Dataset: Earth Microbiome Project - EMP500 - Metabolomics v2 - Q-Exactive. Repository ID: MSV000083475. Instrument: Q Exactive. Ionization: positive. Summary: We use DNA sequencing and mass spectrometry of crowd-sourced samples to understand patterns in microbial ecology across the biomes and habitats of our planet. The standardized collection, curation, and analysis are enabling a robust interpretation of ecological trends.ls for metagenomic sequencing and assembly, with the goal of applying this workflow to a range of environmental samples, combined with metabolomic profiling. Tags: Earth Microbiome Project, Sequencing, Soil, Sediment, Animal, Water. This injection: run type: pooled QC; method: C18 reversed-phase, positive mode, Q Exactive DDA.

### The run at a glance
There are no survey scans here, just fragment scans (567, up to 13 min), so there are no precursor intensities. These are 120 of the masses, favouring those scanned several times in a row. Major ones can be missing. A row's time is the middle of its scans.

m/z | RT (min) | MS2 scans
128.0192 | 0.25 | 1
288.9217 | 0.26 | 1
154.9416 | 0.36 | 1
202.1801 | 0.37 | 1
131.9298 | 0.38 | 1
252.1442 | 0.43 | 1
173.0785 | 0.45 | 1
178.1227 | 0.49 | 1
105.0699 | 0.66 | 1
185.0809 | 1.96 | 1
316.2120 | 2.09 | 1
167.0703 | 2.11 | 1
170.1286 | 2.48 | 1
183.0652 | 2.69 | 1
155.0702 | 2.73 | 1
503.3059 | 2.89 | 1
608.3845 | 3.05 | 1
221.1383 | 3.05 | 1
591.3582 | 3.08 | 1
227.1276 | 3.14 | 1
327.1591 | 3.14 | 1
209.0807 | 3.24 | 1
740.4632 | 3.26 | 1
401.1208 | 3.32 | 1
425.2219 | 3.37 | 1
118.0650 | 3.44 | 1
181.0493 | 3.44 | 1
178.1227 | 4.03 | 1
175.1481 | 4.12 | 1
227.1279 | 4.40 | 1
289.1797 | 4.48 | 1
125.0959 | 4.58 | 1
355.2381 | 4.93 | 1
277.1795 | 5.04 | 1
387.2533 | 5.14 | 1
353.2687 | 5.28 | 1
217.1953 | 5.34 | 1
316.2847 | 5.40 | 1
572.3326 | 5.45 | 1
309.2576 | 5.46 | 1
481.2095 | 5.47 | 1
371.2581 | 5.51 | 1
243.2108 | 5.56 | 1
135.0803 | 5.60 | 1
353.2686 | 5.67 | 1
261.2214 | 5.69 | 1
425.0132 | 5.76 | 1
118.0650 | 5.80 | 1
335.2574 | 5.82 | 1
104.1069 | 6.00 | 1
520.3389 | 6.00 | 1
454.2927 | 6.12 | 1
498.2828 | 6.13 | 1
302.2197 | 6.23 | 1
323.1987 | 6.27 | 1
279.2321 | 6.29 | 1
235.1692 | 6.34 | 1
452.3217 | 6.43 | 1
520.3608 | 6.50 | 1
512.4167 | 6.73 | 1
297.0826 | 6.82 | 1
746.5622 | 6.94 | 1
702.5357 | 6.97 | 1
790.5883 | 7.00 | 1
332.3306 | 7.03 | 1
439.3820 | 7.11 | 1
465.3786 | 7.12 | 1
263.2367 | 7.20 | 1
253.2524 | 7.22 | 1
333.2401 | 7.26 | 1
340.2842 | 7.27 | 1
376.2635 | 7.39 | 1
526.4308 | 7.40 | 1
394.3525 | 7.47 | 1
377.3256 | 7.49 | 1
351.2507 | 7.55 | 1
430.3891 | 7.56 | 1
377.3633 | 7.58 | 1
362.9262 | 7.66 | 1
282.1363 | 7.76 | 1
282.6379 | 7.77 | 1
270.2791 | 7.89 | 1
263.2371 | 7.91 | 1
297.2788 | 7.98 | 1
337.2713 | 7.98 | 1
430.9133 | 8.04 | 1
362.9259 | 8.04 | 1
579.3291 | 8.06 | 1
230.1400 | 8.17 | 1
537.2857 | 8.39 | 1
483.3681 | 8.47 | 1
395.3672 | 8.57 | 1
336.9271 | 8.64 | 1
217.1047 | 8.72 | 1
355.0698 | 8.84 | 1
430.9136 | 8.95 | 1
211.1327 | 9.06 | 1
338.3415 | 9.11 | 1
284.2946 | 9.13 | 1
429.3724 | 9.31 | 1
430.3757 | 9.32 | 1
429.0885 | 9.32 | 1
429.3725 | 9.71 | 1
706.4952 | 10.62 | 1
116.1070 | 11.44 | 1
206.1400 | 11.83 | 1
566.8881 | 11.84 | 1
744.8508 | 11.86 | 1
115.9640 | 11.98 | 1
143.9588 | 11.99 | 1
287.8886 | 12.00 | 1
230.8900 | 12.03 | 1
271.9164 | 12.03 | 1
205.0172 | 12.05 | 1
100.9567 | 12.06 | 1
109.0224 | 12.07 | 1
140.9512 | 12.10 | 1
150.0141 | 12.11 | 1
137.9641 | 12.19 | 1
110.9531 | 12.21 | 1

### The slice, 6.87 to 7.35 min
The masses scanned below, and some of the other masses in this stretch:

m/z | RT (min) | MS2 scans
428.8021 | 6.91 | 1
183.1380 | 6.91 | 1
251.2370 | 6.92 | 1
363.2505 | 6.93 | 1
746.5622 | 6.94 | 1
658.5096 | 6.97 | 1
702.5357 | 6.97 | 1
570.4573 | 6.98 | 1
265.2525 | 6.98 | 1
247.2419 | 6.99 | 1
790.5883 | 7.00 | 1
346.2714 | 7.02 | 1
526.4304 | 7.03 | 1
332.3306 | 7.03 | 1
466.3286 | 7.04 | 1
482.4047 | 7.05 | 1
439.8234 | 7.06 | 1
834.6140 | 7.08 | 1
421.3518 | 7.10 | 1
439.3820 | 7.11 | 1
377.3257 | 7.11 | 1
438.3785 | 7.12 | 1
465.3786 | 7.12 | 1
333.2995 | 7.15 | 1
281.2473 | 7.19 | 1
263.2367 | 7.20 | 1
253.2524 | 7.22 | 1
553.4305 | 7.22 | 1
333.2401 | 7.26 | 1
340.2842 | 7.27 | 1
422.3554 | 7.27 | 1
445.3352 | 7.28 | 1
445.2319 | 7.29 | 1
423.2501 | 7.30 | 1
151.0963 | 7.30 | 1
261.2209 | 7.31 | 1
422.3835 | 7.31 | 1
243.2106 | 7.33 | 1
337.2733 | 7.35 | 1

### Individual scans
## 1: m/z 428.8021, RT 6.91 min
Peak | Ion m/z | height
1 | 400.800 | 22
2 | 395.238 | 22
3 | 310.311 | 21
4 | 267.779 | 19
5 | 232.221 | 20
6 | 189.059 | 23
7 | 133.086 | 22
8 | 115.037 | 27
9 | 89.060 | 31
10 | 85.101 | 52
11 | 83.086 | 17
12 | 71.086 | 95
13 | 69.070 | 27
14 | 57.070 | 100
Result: Fragments with one fitting formula: 133.086 C6H13O3+, 89.060 C4H9O2+, 85.101 C6H13+, 83.086 C6H11+, 71.086 C5H11+, 69.070 C5H9+, 57.070 C4H9+.

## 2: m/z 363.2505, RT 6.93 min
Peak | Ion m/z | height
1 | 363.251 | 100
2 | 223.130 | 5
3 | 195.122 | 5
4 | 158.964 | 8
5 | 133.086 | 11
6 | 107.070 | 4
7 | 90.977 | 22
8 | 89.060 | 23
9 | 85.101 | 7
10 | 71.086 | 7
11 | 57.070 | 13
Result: Ion C20H36NaO4+, likely [M+Na]+ of C20H36O4; structure open. This ion alone may not settle the call. (p = 0.81).
Peak assignments: 57.070 C4H9+; 71.086 C5H11+; 85.101 C6H13+; 107.070 C4H11O3+; 223.130 C11H20NaO3+; 363.251 C20H36NaO4+ precursor

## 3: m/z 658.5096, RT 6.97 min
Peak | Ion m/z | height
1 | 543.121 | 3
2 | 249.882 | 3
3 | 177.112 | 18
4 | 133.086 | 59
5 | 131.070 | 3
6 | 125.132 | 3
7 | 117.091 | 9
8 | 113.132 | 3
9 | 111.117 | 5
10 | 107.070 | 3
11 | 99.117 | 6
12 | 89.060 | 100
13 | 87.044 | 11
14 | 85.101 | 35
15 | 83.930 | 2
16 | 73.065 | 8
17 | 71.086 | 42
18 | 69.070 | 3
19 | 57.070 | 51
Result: Tentatively C13-Alcohol-10-ethoxylate, CCCCCCCCCCCCCOCCOCCOCCOCCOCCOCCOCCOCCOCCOCCO or a related isomer (C33H68O11, [M+NH4]+). (p = 0.52). Likely class: Organooxygen compounds.
Peak assignments: 57.070 C4H9+; 71.086 C5H11+; 73.065 C4H9O+; 85.101 C6H13+; 87.044 C4H7O2+; 89.060 C4H9O2+; 99.117 C7H15+; 111.117 C8H15+; 117.091 C6H13O2+; 133.086 C6H13O3+; 177.112 C8H17O4+
Ranked candidates for C33H68O11 [M+NH4]+: C13-Alcohol-10-ethoxylate, CCCCCCCCCCCCCOCCOCCOCCOCCOCCOCCOCCOCCOCCOCCO: 0.38; CC(C)CCCCCCCCCCOCCOCCOCCOCCOCCOCCOCCOCCOCCOCCO: 0.04; none of these: 0.58

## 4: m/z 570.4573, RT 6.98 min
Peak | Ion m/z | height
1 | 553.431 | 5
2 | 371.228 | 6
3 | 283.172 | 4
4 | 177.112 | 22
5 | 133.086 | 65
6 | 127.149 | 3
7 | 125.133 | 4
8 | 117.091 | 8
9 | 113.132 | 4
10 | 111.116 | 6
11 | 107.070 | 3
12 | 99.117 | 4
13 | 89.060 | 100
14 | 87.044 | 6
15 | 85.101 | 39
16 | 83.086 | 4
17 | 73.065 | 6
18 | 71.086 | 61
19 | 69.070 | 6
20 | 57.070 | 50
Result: Tentatively CCCCCCCCCCCCCOCCOCCOCCOCCOCCOCCOCCOCCO or a related isomer (C29H60O9, [M+NH4]+). (p = 0.52). Likely class: Organooxygen compounds.
Peak assignments: 57.070 C4H9+; 69.070 C5H9+; 71.086 C5H11+; 73.065 C4H9O+; 85.101 C6H13+; 87.044 C4H7O2+; 89.060 C4H9O2+; 111.116 C8H15+; 113.132 C8H17+; 117.091 C6H13O2+; 133.086 C6H13O3+; 177.112 C8H17O4+; 371.228 C16H35O9+; 553.431 C29H61O9+ (loss of NH3)
Ranked candidates for C29H60O9 [M+NH4]+: CCCCCCCCCCCCCOCCOCCOCCOCCOCCOCCOCCOCCO: 0.41; CC(C)CCCCCCCCCCOCCOCCOCCOCCOCCOCCOCCOCCO: 0.10; none of these: 0.49

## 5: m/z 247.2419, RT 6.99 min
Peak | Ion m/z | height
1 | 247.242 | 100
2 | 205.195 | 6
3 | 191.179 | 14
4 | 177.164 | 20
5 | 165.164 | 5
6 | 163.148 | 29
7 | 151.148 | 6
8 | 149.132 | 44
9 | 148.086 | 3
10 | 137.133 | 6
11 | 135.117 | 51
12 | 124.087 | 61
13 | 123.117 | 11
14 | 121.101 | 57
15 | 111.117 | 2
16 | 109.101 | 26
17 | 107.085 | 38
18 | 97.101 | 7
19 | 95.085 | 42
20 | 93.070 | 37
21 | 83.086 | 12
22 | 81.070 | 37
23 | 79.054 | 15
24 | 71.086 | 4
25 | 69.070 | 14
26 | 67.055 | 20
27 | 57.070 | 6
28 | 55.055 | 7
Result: Ion formula C18H31+; adduct and structure open. (p = 1.00).
Peak assignments: 55.055 C4H7+; 57.070 C4H9+; 67.055 C5H7+; 69.070 C5H9+; 71.086 C5H11+; 79.054 C6H7+; 81.070 C6H9+; 83.086 C6H11+; 93.070 C7H9+; 95.085 C7H11+; 97.101 C7H13+; 107.085 C8H11+; 109.101 C8H13+; 121.101 C9H13+; 123.117 C9H15+; 135.117 C10H15+; 137.133 C10H17+; 149.132 C11H17+ (loss of C7H14); 151.148 C11H19+ (loss of C7H12); 163.148 C12H19+ (loss of C6H12); 165.164 C12H21+ (loss of C6H10); 177.164 C13H21+ (loss of C5H10); 191.179 C14H23+ (loss of C4H8); 205.195 C15H25+ (loss of C3H6); 247.242 C18H31+ precursor

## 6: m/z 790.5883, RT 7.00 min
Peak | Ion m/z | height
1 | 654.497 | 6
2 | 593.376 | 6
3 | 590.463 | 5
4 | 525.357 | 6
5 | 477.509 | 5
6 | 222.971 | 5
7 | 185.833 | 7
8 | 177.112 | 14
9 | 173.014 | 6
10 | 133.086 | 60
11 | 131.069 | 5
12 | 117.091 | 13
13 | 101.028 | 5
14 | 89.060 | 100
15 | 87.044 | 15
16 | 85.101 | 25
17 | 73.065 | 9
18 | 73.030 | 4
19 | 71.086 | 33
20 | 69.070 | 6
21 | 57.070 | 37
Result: Ion C39H84NO14+, likely [M+NH4]+ of C39H80O14; structure open. (p = 0.87). Likely class: Organooxygen compounds.
Peak assignments: 57.070 C4H9+; 69.070 C5H9+; 71.086 C5H11+; 73.065 C4H9O+; 85.101 C6H13+; 87.044 C4H7O2+; 89.060 C4H9O2+; 117.091 C6H13O2+; 131.069 C6H11O3+; 133.086 C6H13O3+; 177.112 C8H17O4+
Ranked candidates for C39H80O14 [M+NH4]+: CCCCCCCCCCCCCOCCOCCOCCOCCOCCOCCOCCOCCOCCOCCOCCOCCOCCO: 0.26; CC(C)CCCCCCCCCCOCCOCCOCCOCCOCCOCCOCCOCCOCCOCCOCCOCCOCCO: 0.05; none of these: 0.69

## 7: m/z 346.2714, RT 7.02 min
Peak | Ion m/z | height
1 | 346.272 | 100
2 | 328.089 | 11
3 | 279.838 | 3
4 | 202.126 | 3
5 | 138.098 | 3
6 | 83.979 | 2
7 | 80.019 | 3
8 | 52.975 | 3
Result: Ion formula C20H37NNaO2+; adduct and structure open. This ion alone may not settle the call.

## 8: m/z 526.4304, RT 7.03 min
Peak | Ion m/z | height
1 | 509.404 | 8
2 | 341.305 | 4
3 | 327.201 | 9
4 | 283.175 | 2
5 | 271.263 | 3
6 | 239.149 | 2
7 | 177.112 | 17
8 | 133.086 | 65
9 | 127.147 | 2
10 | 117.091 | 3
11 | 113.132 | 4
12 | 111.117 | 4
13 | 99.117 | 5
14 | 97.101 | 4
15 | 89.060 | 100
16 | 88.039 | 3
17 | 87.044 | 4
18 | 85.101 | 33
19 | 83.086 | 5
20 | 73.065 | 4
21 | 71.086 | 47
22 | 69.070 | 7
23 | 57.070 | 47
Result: Tentatively CCCCCCCCCCCCCOCCOCCOCCOCCOCCOCCOCCO or a related isomer (C27H56O8, [M+NH4]+). (p = 0.69). Likely class: Organooxygen compounds.
Peak assignments: 57.070 C4H9+; 69.070 C5H9+; 71.086 C5H11+; 83.086 C6H11+; 85.101 C6H13+; 87.044 C4H7O2+; 99.117 C7H15+; 111.117 C8H15+; 113.132 C8H17+; 327.201 C14H31O8+; 509.404 C27H57O8+ (loss of NH3)

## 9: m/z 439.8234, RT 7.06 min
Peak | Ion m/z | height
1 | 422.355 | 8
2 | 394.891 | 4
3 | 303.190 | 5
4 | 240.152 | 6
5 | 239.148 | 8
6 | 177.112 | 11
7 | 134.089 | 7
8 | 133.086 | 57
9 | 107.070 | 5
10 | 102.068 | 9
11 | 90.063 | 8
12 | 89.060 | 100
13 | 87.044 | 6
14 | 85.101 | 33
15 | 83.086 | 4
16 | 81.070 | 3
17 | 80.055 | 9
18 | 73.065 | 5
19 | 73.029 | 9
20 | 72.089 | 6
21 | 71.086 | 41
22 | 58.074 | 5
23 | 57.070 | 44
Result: Fragments with one fitting formula: 133.086 C6H13O3+, 89.060 C4H9O2+, 87.044 C4H7O2+, 85.101 C6H13+, 73.065 C4H9O+, 73.029 C3H5O2+, 71.086 C5H11+, 57.070 C4H9+.

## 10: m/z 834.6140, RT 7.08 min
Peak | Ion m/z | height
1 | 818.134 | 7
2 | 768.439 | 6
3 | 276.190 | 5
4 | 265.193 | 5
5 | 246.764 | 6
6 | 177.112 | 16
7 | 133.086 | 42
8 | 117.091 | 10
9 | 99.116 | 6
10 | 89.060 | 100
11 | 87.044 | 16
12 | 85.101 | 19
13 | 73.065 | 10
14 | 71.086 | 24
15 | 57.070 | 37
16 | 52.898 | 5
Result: Ion C41H88NO15+, likely [M+NH4]+ of C41H84O15; structure open. (p = 0.82). Likely class: Organooxygen compounds.
Peak assignments: 57.070 C4H9+; 71.086 C5H11+; 73.065 C4H9O+; 85.101 C6H13+; 87.044 C4H7O2+; 89.060 C4H9O2+; 99.116 C7H15+; 117.091 C6H13O2+; 133.086 C6H13O3+; 177.112 C8H17O4+
Ranked candidates for C41H84O15 [M+NH4]+: CCCCCCCCCCCCCOCCOCCOCCOCCOCCOCCOCCOCCOCCOCCOCCOCCOCCOCCO: 0.28; CC(C)CCCCCCCCCCOCCOCCOCCOCCOCCOCCOCCOCCOCCOCCOCCOCCOCCOCCO: 0.06; none of these: 0.66

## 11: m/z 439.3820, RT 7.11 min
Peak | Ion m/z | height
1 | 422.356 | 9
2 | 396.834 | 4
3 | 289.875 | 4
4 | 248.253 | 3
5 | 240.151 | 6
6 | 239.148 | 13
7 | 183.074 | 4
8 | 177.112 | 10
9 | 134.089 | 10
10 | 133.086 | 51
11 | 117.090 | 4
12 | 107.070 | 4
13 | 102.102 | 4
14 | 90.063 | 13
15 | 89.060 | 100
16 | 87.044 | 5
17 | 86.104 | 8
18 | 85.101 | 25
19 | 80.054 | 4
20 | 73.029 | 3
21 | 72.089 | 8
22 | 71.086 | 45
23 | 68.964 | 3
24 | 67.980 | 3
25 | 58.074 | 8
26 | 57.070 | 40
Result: Ion C23H52NO6+, likely [M+NH4]+ of C23H48O6; structure open. (p = 0.92) Likely class: Organooxygen compounds. The selected precursor is its M+1 isotope peak.

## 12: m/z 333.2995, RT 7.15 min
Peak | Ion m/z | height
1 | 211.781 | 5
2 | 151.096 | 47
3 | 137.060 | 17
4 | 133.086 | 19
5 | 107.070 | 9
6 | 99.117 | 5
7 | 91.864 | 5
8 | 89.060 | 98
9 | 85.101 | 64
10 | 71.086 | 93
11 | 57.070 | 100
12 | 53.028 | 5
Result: Tentatively 2-[2-(2-tridecoxyethoxy)ethoxy]ethanol, CCCCCCCCCCCCCOCCOCCOCCO or a related isomer (C19H40O4, [M+H]+). (p = 0.64). Likely class: Organooxygen compounds.
Peak assignments: 57.070 C4H9+; 71.086 C5H11+; 85.101 C6H13+; 99.117 C7H15+; 107.070 C4H11O3+; 151.096 C6H15O4+

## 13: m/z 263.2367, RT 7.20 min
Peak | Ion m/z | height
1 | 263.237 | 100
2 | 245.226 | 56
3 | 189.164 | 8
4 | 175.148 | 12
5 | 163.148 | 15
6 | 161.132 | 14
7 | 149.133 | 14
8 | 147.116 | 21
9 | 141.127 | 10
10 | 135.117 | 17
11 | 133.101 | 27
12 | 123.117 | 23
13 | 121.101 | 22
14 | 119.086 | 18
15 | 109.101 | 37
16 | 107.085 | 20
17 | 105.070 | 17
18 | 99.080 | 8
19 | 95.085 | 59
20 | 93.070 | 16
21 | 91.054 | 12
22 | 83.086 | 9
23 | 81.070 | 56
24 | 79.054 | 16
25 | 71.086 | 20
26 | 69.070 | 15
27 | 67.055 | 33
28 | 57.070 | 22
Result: Ion formula C18H31O+; adduct and structure open. (p = 1.00). Likely class: Fatty Acyls.
Peak assignments: 57.070 C4H9+; 67.055 C5H7+; 69.070 C5H9+; 71.086 C5H11+; 79.054 C6H7+; 81.070 C6H9+; 83.086 C6H11+; 91.054 C7H7+; 93.070 C7H9+; 95.085 C7H11+; 99.080 C6H11O+; 105.070 C8H9+; 107.085 C8H11+; 109.101 C8H13+; 119.086 C9H11+; 121.101 C9H13+; 123.117 C9H15+; 133.101 C10H13+; 135.117 C10H15+; 141.127 C9H17O+; 147.116 C11H15+; 149.133 C11H17+; 161.132 C12H17+; 163.148 C12H19+; 175.148 C13H19+ (loss of C5H12O); 189.164 C14H21+ (loss of C4H10O); 245.226 C18H29+ (loss of H2O); 263.237 C18H31O+ precursor

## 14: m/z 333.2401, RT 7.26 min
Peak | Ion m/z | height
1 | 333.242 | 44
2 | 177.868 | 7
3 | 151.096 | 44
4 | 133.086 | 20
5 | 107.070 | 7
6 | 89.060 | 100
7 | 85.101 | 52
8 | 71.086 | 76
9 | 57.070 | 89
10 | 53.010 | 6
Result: Fragments with one fitting formula: 133.086 C6H13O3+, 107.070 C4H11O3+, 89.060 C4H9O2+, 85.101 C6H13+, 71.086 C5H11+, 57.070 C4H9+.

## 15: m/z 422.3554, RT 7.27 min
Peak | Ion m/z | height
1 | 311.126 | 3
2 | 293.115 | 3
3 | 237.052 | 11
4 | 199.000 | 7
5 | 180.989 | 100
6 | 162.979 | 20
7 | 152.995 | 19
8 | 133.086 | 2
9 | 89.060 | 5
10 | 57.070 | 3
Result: Ion formula probably C23H49O6+. The selected precursor is its M+1 isotope peak.

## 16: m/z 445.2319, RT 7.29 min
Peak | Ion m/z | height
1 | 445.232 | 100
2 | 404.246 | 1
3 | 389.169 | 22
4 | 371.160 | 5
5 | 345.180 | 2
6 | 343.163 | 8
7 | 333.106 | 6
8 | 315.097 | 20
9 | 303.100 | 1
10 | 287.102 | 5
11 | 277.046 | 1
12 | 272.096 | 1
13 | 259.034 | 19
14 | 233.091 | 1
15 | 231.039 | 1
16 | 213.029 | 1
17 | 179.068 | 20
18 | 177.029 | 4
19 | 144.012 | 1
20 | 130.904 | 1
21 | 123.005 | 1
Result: [M+Na]+ of C20H39O7P; best candidate, uncertain: dibutyl 2-dibutoxyphosphorylbutanedioate, CCCCOC(=O)CC(C(=O)OCCCC)P(=O)(OCCCC)OCCCC. (p = 0.54). Likely class: Organic phosphonic acids and derivatives.
Peak assignments: 177.029 C4H11NaO4P+; 179.068 C8H12NaO3+; 213.029 C7H11NaO4P+; 231.039 C7H13NaO5P+; 233.091 C8H19NaO4P+; 259.034 C8H13NaO6P+; 287.102 C11H21NaO5P+; 315.097 C12H21NaO6P+; 333.106 C12H23NaO7P+; 343.163 C15H29NaO5P+; 345.180 C15H31NaO5P+; 371.160 C16H29NaO6P+ (loss of C4H10O); 389.169 C16H31NaO7P+ (loss of C4H8); 445.232 C20H39NaO7P+ precursor
Ranked candidates for C20H39O7P [M+Na]+: dibutyl 2-dibutoxyphosphorylbutanedioate, CCCCOC(=O)CC(C(=O)OCCCC)P(=O)(OCCCC)OCCCC: 0.54; CC(C)COC(=O)CC(C(=O)OCC(C)C)P(=O)(OCC(C)C)OCC(C)C (in silico): 0.06; none of these: 0.40

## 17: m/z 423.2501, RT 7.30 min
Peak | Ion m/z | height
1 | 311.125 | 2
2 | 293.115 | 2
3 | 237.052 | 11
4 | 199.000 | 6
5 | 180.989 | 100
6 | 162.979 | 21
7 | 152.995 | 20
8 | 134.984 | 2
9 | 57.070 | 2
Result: Appears at about the same time as scan 16, and together they fit one molecule, C20H39O7P, as [M+Na]+ there and [M+H]+ here. [M+H]+ of C20H39O7P; best candidate, uncertain: dibutyl 2-dibutoxyphosphorylbutanedioate, CCCCOC(=O)CC(C(=O)OCCCC)P(=O)(OCCCC)OCCCC. (p = 0.63). Likely class: Organic phosphonic acids and derivatives.
Peak assignments: 152.995 C3H6O5P+; 162.979 C4H4O5P+; 180.989 C4H6O6P+; 199.000 C4H8O7P+; 237.052 C8H14O6P+
Ranked candidates for C20H39O7P [M+H]+: dibutyl 2-dibutoxyphosphorylbutanedioate, CCCCOC(=O)CC(C(=O)OCCCC)P(=O)(OCCCC)OCCCC: 0.63; none of these: 0.37

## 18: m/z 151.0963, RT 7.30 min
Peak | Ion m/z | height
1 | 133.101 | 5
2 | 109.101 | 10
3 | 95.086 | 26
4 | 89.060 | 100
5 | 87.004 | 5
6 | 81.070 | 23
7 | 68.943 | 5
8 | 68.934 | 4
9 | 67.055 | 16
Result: [M+H]+ of C6H14O4; best candidate, uncertain: Triethylene glycol, OCCOCCOCCO. (p = 0.61). Likely class: Organooxygen compounds.
Peak assignments: 67.055 C5H7+; 89.060 C4H9O2+ (loss of C2H6O2)
Ranked candidates for C6H14O4 [M+H]+: Triethylene glycol, OCCOCCOCCO: 0.61; none of these: 0.39

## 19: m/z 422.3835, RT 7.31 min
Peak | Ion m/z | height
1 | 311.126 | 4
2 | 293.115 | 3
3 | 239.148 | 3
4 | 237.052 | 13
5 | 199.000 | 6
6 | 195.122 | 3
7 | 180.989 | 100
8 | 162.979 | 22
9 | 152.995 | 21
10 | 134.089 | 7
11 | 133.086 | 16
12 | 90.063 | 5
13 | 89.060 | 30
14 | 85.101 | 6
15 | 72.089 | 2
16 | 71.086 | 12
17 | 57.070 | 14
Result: Ion formula probably C23H52NO5+. Some main peaks are unassigned, so the spectrum may be mixed.

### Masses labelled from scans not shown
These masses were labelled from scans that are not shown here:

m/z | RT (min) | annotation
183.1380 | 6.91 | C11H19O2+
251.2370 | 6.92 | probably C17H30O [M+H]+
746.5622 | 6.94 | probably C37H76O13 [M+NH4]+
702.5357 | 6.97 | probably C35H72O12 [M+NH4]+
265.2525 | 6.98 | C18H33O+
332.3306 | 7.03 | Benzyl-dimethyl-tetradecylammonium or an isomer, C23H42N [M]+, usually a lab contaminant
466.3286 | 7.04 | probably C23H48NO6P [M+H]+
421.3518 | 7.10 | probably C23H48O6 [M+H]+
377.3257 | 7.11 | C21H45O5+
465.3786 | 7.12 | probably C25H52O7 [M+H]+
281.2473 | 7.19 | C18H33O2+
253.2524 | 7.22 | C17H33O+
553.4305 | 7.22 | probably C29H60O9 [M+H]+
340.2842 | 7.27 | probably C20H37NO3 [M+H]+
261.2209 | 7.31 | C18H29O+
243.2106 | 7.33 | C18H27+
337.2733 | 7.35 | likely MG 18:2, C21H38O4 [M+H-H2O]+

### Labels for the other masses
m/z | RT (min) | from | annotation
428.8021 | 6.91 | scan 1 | unknown
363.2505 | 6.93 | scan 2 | probably C20H36O4 [M+Na]+
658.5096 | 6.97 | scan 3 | tentatively C13-Alcohol-10-ethoxylate or an isomer, C33H68O11 [M+NH4]+, usually a lab contaminant
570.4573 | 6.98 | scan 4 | tentatively CCCCCCCCCCCCCOCCOCCOCCOCCOCCOCCOCCOCCO or an isomer, C29H60O9 [M+NH4]+, usually a lab contaminant
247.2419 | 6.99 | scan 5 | C18H31+
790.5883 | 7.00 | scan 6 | probably C39H80O14 [M+NH4]+
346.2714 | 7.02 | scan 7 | probably C20H37NNaO2+
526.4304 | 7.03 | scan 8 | tentatively CCCCCCCCCCCCCOCCOCCOCCOCCOCCOCCOCCO or an isomer, C27H56O8 [M+NH4]+, usually a lab contaminant
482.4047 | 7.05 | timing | probably [M+NH4]+ of the molecule that gives 465.3786 (C25H52O7)
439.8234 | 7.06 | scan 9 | unknown
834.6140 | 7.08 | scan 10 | probably C41H84O15 [M+NH4]+
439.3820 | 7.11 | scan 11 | perhaps an isotope peak of C23H52NO6+
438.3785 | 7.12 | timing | probably [M+NH4]+ of the molecule that gives 421.3518 (C23H48O6)
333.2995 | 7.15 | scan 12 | tentatively 2-[2-(2-tridecoxyethoxy)ethoxy]ethanol or an isomer, C19H40O4 [M+H]+, usually a lab contaminant
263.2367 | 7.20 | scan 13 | C18H31O+
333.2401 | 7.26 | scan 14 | unknown
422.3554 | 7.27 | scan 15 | perhaps an isotope peak of C23H49O6+
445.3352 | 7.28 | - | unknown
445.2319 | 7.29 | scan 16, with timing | probably [M+Na]+ of the molecule that gives 423.2501 (tentatively dibutyl 2-dibutoxyphosphorylbutanedioate), usually a lab contaminant
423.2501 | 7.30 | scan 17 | tentatively dibutyl 2-dibutoxyphosphorylbutanedioate, C20H39O7P [M+H]+, usually a lab contaminant
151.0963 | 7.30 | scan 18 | tentatively Triethylene glycol, C6H14O4 [M+H]+, usually a lab contaminant
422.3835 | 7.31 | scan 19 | tentatively C23H52NO5+ (the spectrum may be mixed)

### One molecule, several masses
- At 7.10 min, 2 masses probably come from one molecule, C23H48O6: 421.3518 [M+H]+ and 438.3785 [M+NH4]+.
- At 7.12 min, 2 masses probably come from one molecule, C25H52O7: 465.3786 [M+H]+ and 482.4047 [M+NH4]+.
- At 7.30 min, 2 masses probably come from one molecule, tentatively dibutyl 2-dibutoxyphosphorylbutanedioate (C20H39O7P), usually a lab contaminant: 423.2501 [M+H]+ and 445.2319 [M+Na]+.